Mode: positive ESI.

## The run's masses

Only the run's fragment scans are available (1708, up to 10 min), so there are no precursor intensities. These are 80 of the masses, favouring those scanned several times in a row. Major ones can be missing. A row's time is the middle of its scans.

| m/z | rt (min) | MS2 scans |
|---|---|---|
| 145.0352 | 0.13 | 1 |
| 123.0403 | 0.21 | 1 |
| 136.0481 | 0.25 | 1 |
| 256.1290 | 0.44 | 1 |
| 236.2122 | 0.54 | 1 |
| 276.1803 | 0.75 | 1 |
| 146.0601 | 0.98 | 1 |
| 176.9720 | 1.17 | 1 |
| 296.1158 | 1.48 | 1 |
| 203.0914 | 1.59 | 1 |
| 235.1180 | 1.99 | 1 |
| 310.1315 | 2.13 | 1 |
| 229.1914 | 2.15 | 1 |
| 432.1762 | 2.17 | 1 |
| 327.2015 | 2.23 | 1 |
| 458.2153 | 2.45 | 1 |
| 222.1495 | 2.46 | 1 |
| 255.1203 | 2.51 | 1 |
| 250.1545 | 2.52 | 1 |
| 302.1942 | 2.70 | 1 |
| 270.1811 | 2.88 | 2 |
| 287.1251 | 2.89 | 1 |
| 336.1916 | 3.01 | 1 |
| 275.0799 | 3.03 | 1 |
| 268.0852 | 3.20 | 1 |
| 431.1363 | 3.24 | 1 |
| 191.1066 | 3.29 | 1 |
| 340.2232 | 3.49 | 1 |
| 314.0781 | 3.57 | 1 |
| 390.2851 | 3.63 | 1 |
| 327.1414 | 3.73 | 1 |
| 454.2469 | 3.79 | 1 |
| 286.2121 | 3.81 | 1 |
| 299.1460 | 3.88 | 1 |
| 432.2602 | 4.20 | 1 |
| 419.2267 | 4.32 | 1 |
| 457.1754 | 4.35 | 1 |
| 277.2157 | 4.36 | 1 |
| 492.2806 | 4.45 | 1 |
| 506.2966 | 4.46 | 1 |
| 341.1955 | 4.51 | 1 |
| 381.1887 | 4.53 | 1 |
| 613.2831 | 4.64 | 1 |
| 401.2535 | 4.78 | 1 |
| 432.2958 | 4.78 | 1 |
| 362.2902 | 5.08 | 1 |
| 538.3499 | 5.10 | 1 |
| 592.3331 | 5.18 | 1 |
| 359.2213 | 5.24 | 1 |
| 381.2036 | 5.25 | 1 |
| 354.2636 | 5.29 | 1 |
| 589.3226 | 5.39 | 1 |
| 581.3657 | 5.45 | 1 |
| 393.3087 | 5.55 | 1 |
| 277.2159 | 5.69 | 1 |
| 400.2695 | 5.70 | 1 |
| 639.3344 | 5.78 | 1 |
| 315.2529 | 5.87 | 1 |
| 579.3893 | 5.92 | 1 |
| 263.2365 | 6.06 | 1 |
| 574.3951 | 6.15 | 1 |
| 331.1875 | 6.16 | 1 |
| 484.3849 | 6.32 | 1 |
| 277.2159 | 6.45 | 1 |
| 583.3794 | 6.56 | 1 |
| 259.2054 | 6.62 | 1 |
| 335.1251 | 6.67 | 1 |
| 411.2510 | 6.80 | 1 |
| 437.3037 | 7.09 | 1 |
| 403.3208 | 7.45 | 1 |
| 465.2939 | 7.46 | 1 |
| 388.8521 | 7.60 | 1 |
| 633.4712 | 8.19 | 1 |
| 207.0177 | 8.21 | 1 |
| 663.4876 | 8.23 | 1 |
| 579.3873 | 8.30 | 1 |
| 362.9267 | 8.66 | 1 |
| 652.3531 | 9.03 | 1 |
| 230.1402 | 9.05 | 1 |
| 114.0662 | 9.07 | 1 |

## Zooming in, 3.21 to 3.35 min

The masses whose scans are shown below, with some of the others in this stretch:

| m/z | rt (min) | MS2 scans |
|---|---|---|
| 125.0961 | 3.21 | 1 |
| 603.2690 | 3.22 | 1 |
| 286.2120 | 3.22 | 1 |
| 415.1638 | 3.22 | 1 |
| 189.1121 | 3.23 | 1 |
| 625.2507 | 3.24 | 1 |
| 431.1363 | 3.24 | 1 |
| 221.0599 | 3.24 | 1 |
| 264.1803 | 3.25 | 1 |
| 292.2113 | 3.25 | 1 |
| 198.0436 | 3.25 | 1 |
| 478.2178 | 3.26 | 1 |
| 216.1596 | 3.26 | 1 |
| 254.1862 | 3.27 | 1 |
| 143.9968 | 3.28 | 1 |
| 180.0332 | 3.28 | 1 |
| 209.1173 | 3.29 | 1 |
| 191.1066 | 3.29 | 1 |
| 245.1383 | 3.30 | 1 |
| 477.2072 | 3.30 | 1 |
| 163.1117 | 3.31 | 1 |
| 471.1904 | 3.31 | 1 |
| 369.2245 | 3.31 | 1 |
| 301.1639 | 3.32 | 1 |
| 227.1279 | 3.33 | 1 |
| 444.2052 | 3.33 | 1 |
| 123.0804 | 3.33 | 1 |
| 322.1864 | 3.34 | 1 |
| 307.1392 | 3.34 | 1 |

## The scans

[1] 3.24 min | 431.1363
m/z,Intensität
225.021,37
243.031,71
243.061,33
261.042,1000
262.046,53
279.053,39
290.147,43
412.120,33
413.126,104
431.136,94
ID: Formula candidates: C21H24N2O6P+ 0.43. Losses from the precursor: H2O to 413.126.

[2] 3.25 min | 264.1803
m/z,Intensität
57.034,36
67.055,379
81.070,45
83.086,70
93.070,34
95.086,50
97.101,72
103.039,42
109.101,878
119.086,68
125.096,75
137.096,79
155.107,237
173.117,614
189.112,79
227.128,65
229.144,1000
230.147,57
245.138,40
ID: Tentatively the lipid MG 9:1;O (C12H22O5, [M+NH4]+).
Fragment ions:
- 67.055 = C5H7+
- 81.070 = C6H9+
- 83.086 = C6H11+
- 95.086 = C7H11+
- 97.101 = C7H13+
- 103.039 = C4H7O3+
- 109.101 = C8H13+
- 119.086 = C9H11+
- 125.096 = C8H13O+
- 137.096 = C9H13O+
- 155.107 = C9H15O2+
- 173.117 = C9H17O3+ loss of C3H9NO2
- 189.112 = C9H17O4+ loss of C3H9NO
- 229.144 = C12H21O4+ loss of H2O + NH3

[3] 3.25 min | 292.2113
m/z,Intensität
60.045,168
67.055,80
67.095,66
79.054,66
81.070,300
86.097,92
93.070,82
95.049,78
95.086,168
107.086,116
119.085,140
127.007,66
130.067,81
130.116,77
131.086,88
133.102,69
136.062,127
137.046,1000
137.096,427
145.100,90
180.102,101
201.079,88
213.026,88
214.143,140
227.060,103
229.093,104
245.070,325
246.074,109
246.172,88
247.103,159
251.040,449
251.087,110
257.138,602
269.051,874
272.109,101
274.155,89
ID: Low-mass fragments fit 133.102 C10H13+, 131.086 C10H11+, 107.086 C8H11+, 95.086 C7H11+, 86.097 C5H12N+, 81.070 C6H9+, 79.054 C6H7+, 67.055 C5H7+, 60.045 C2H6NO+.

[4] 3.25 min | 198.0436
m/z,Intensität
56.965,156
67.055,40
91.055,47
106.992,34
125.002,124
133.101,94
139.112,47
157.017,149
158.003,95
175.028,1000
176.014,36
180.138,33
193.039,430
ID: Reads as calcium adduct ion (CaC7H12NO3+).

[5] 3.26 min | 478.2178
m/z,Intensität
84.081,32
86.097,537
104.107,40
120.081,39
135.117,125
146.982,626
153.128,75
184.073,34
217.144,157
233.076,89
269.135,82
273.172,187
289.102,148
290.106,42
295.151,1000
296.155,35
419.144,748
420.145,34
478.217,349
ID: Ion C19H38NNaO9P+, likely [M+Na]+ of C19H38NO9P; structure open. Class: Glycerophospholipids.
Ranked candidates for C19H38NO9P [M+Na]+:
- CCCCCC(=O)OC(COC(=O)CCCCO)COP(=O)([O-])OCC[N+](C)(C)C (in silico) 9%
- CCOC(=O)CCCCCCCC(=O)OC(CO)COP(=O)([O-])OCC[N+](C)(C)C (in silico) 8%
- not listed 83%
Fragment ions:
- 86.097 = C5H12N+
- 135.117 = C10H15+
- 146.982 = C2H5NaO4P+
- 153.128 = C10H17O+
- 217.144 = C11H21O4+
- 269.135 = C12H22NaO5+
- 273.172 = C17H23NO2+•
- 295.151 = C14H24NaO5+
- 419.144 = C16H29NaO9P+ loss of C3H9N
- 478.217 = C19H38NNaO9P+ (precursor)

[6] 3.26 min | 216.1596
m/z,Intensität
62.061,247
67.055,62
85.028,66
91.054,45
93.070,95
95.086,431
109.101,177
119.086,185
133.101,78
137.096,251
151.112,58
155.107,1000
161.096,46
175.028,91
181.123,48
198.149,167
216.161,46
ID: Best ion formula, uncertain: C11H22NO3+.
Fragment ions:
- 62.061 = C2H8NO+
- 67.055 = C5H7+
- 85.028 = C4H5O2+
- 91.054 = C7H7+
- 93.070 = C7H9+
- 95.086 = C7H11+
- 109.101 = C8H13+
- 119.086 = C9H11+
- 133.101 = C10H13+
- 137.096 = C9H13O+
- 151.112 = C10H15O+
- 155.107 = C9H15O2+ loss of C2H7NO
- 181.123 = C11H17O2+ loss of H2O + NH3
- 198.149 = C11H20NO2+ loss of H2O
- 216.161 = C11H22NO3+ (precursor)

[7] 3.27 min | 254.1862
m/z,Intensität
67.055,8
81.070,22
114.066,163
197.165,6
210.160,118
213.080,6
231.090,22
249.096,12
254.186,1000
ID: Formula candidates: C13H24N3O2+ 0.69. Top candidate: [M+H]+ of C13H23N3O2. Under C13H24N3O2+: assigned ions: 210.160 C11H20N3O+, 114.066 C4H8N3O+, 81.070 C6H9+, 67.055 C5H7+.

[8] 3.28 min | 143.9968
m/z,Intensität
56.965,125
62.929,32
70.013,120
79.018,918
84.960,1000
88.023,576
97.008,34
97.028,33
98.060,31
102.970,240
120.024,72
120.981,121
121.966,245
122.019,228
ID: Reads as inorganic or metal-containing ion. A better scan would help confirm this.

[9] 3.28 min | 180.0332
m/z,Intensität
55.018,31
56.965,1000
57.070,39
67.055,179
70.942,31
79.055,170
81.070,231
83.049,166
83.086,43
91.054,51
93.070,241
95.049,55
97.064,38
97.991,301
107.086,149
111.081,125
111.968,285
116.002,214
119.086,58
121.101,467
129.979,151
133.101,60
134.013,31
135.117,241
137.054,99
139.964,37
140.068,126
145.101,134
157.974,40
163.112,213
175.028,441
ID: Best ion formula, uncertain: C5H10NO4S+. This spectrum alone may not be enough to confirm it. Some main peaks are unassigned, so the spectrum may be mixed.

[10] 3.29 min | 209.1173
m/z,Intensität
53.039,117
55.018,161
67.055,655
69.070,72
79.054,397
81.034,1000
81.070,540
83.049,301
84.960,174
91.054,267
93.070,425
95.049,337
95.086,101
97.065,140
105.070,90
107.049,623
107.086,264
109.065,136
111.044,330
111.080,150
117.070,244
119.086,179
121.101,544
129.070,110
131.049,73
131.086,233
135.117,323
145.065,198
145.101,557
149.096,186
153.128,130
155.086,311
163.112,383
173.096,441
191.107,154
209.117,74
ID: Ion formula C12H17O3+; adduct and structure open.
Fragment ions:
- 53.039 = C4H5+
- 55.018 = C3H3O+
- 67.055 = C5H7+
- 69.070 = C5H9+
- 79.054 = C6H7+
- 81.034 = C5H5O+
- 81.070 = C6H9+
- 83.049 = C5H7O+
- 91.054 = C7H7+
- 93.070 = C7H9+
- 95.049 = C6H7O+
- 95.086 = C7H11+
- 97.065 = C6H9O+
- 105.070 = C8H9+
- 107.049 = C7H7O+
- 107.086 = C8H11+
- 109.065 = C7H9O+
- 111.044 = C6H7O2+ loss of C6H10O
- 111.080 = C7H11O+ loss of C5H6O2
- 117.070 = C9H9+ loss of C3H8O3
- 119.086 = C9H11+ loss of C3H6O3
- 121.101 = C9H13+ loss of C3H4O3
- 129.070 = C10H9+
- 131.049 = C9H7O+
- 131.086 = C10H11+ loss of C2H6O3
- 135.117 = C10H15+ loss of C2H2O3
- 145.065 = C10H9O+
- 145.101 = C11H13+ loss of CH2O2 + H2O
- 149.096 = C10H13O+ loss of C2H4O2
- 153.128 = C10H17O+ loss of C2O2
- 155.086 = C12H11+ loss of 3 H2O
- 163.112 = C11H15O+ loss of CH2O2
- 173.096 = C12H13O+ loss of 2 H2O
- 191.107 = C12H15O2+ loss of H2O
- 209.117 = C12H17O3+ (precursor)

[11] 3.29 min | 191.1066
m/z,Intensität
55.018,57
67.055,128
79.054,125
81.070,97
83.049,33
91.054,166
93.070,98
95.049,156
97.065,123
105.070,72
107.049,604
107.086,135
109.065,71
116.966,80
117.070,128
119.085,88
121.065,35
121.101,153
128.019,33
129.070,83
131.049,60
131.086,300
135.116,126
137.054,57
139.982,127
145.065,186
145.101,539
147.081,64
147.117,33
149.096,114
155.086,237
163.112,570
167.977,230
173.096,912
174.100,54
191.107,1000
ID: Ion formula C12H15O2+; adduct and structure open. May be an in-source fragment.
Fragment ions:
- 55.018 = C3H3O+
- 67.055 = C5H7+
- 79.054 = C6H7+
- 81.070 = C6H9+
- 91.054 = C7H7+
- 93.070 = C7H9+ loss of C5H6O2
- 95.049 = C6H7O+ loss of C6H8O
- 97.065 = C6H9O+ loss of C6H6O
- 105.070 = C8H9+ loss of C4H6O2
- 107.049 = C7H7O+ loss of C5H8O
- 107.086 = C8H11+ loss of C4H4O2
- 109.065 = C7H9O+ loss of C5H6O
- 117.070 = C9H9+ loss of C3H6O2
- 119.085 = C9H11+ loss of C3H4O2
- 121.101 = C9H13+ loss of C3H2O2
- 129.070 = C10H9+ loss of C2H6O2
- 131.049 = C9H7O+ loss of C3H8O
- 131.086 = C10H11+ loss of C2H4O2
- 135.116 = C10H15+ loss of C2O2
- 145.065 = C10H9O+ loss of C2H6O
- 145.101 = C11H13+ loss of CH2O2
- 147.081 = C10H11O+ loss of C2H4O
- 149.096 = C10H13O+ loss of C2H2O
- 155.086 = C12H11+ loss of 2 H2O
- 163.112 = C11H15O+ loss of CO
- 173.096 = C12H13O+ loss of H2O
- 191.107 = C12H15O2+ (precursor)

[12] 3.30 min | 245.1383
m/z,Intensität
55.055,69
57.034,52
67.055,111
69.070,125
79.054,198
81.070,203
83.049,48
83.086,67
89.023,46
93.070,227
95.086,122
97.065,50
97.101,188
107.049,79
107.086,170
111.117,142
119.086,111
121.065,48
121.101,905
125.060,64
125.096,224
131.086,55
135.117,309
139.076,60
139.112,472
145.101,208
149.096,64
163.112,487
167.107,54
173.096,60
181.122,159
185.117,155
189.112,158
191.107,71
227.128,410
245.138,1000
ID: Ion C12H21O5+, likely [M+H]+ of C12H20O5; structure open.
Ranked candidates for C12H20O5 [M+H]+:
- Pandangolide 1a, CC1CCCCCC(O)C(=O)C(O)CC(=O)O1 5%
- 6-[5-(carboxymethyl)oxolan-2-yl]hexanoic acid, O=C(O)CCCCCC1CCC(CC(=O)O)O1 5%
- O=C(O)CCCCCCCC1OC(=O)CC1O 3%
- not listed 87%
Fragment ions:
- 55.055 = C4H7+
- 57.034 = C3H5O+
- 67.055 = C5H7+
- 69.070 = C5H9+
- 79.054 = C6H7+
- 81.070 = C6H9+
- 83.049 = C5H7O+
- 83.086 = C6H11+
- 89.023 = C3H5O3+
- 93.070 = C7H9+
- 95.086 = C7H11+
- 97.065 = C6H9O+
- 97.101 = C7H13+
- 107.049 = C7H7O+
- 107.086 = C8H11+
- 111.117 = C8H15+
- 119.086 = C9H11+
- 121.065 = C8H9O+
- 121.101 = C9H13+
- 125.060 = C7H9O2+
- 125.096 = C8H13O+
- 131.086 = C10H11+
- 135.117 = C10H15+
- 139.076 = C8H11O2+
- 139.112 = C9H15O+
- 145.101 = C11H13+
- 149.096 = C10H13O+
- 163.112 = C11H15O+
- 167.107 = C10H15O2+ loss of C2H6O3
- 173.096 = C12H13O+
- 181.122 = C11H17O2+ loss of CH2O2 + H2O
- 185.117 = C10H17O3+ loss of C2H4O2
- 189.112 = C9H17O4+ loss of C3H4O
- 191.107 = C12H15O2+ loss of 3 H2O
- 227.128 = C12H19O4+ loss of H2O
- 245.138 = C12H21O5+ (precursor)

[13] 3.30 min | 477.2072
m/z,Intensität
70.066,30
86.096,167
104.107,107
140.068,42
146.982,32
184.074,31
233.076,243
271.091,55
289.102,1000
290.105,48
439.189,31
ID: Low-mass fragments fit 104.107 C5H14NO+, 86.096 C5H12N+.

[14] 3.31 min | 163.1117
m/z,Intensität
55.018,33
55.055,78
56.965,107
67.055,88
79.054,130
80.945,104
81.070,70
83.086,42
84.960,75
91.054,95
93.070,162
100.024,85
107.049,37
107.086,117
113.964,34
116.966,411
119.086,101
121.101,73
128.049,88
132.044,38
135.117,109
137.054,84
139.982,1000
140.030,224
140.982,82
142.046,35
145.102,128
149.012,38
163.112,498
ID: Ion formula C11H15O+; adduct and structure open. Some main peaks are unassigned, so the spectrum may be mixed.

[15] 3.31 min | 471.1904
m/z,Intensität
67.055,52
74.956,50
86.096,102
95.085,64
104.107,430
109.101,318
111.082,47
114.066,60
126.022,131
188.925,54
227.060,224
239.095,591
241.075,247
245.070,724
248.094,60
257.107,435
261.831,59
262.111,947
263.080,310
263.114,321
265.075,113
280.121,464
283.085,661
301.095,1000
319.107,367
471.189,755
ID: Best ion formula, uncertain: C20H31N4O7S+. Another ion of the same compound would help confirm this.
Fragment ions:
- 67.055 = C5H7+
- 86.096 = C5H12N+
- 95.085 = C7H11+
- 104.107 = C5H14NO+
- 109.101 = C8H13+
- 114.066 = C4H8N3O+
- 126.022 = C2H8NO3S+
- 262.111 = C11H20NO4S+
- 263.080 = C8H15N4O4S+
- 280.121 = C11H22NO5S+
- 471.189 = C20H31N4O7S+ (precursor)

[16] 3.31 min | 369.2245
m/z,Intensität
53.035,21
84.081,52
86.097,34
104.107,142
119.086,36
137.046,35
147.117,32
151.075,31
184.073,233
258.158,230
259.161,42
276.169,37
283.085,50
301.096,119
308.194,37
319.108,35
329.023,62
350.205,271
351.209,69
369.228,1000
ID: Low-mass fragments fit 147.117 C11H15+, 119.086 C9H11+, 104.107 C5H14NO+, 86.097 C5H12N+, 84.081 C5H10N+.

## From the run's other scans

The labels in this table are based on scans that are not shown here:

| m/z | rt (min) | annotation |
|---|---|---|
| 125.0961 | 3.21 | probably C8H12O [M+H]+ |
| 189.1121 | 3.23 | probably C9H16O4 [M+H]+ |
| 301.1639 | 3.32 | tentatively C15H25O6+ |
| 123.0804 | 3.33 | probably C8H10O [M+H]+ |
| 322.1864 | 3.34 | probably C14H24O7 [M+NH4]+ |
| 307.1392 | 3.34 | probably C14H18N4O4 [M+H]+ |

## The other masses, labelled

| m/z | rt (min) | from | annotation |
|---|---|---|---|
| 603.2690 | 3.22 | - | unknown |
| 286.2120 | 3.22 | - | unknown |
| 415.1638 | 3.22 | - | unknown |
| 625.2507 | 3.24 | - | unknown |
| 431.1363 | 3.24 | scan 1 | unknown |
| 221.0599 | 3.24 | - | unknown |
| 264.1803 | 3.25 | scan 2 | tentatively MG 9:1;O, C12H22O5 [M+NH4]+ |
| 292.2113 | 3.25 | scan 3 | unknown |
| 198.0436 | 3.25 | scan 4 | probably a calcium adduct ion |
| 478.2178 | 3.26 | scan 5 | probably C19H38NO9P [M+Na]+ |
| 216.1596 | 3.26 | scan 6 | tentatively C11H22NO3+ |
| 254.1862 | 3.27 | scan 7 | unknown |
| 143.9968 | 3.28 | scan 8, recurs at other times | probably an inorganic or metal-containing ion (perhaps background, or a peak's tail) |
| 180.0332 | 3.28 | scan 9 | tentatively C5H10NO4S+ (the spectrum may be mixed) |
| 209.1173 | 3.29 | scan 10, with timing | probably [M+H-2H2O]+ of the molecule that gives 245.1383 (C12H20O5) |
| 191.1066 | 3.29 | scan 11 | C12H15O2+ |
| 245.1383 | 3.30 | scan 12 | probably C12H20O5 [M+H]+ |
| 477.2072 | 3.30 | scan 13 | unknown |
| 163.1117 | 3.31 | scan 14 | probably C11H15O+ (the spectrum may be mixed) |
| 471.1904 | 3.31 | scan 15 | tentatively C20H31N4O7S+ |
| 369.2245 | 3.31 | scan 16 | unknown |
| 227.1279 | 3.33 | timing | probably [M+H-H2O]+ of the molecule that gives 245.1383 (C12H20O5) |
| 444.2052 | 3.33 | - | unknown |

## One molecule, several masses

- At 3.30 min, 3 masses probably come from one molecule, C12H20O5: 245.1383 [M+H]+, 227.1279 [M+H-H2O]+ and 209.1173 [M+H-2H2O]+.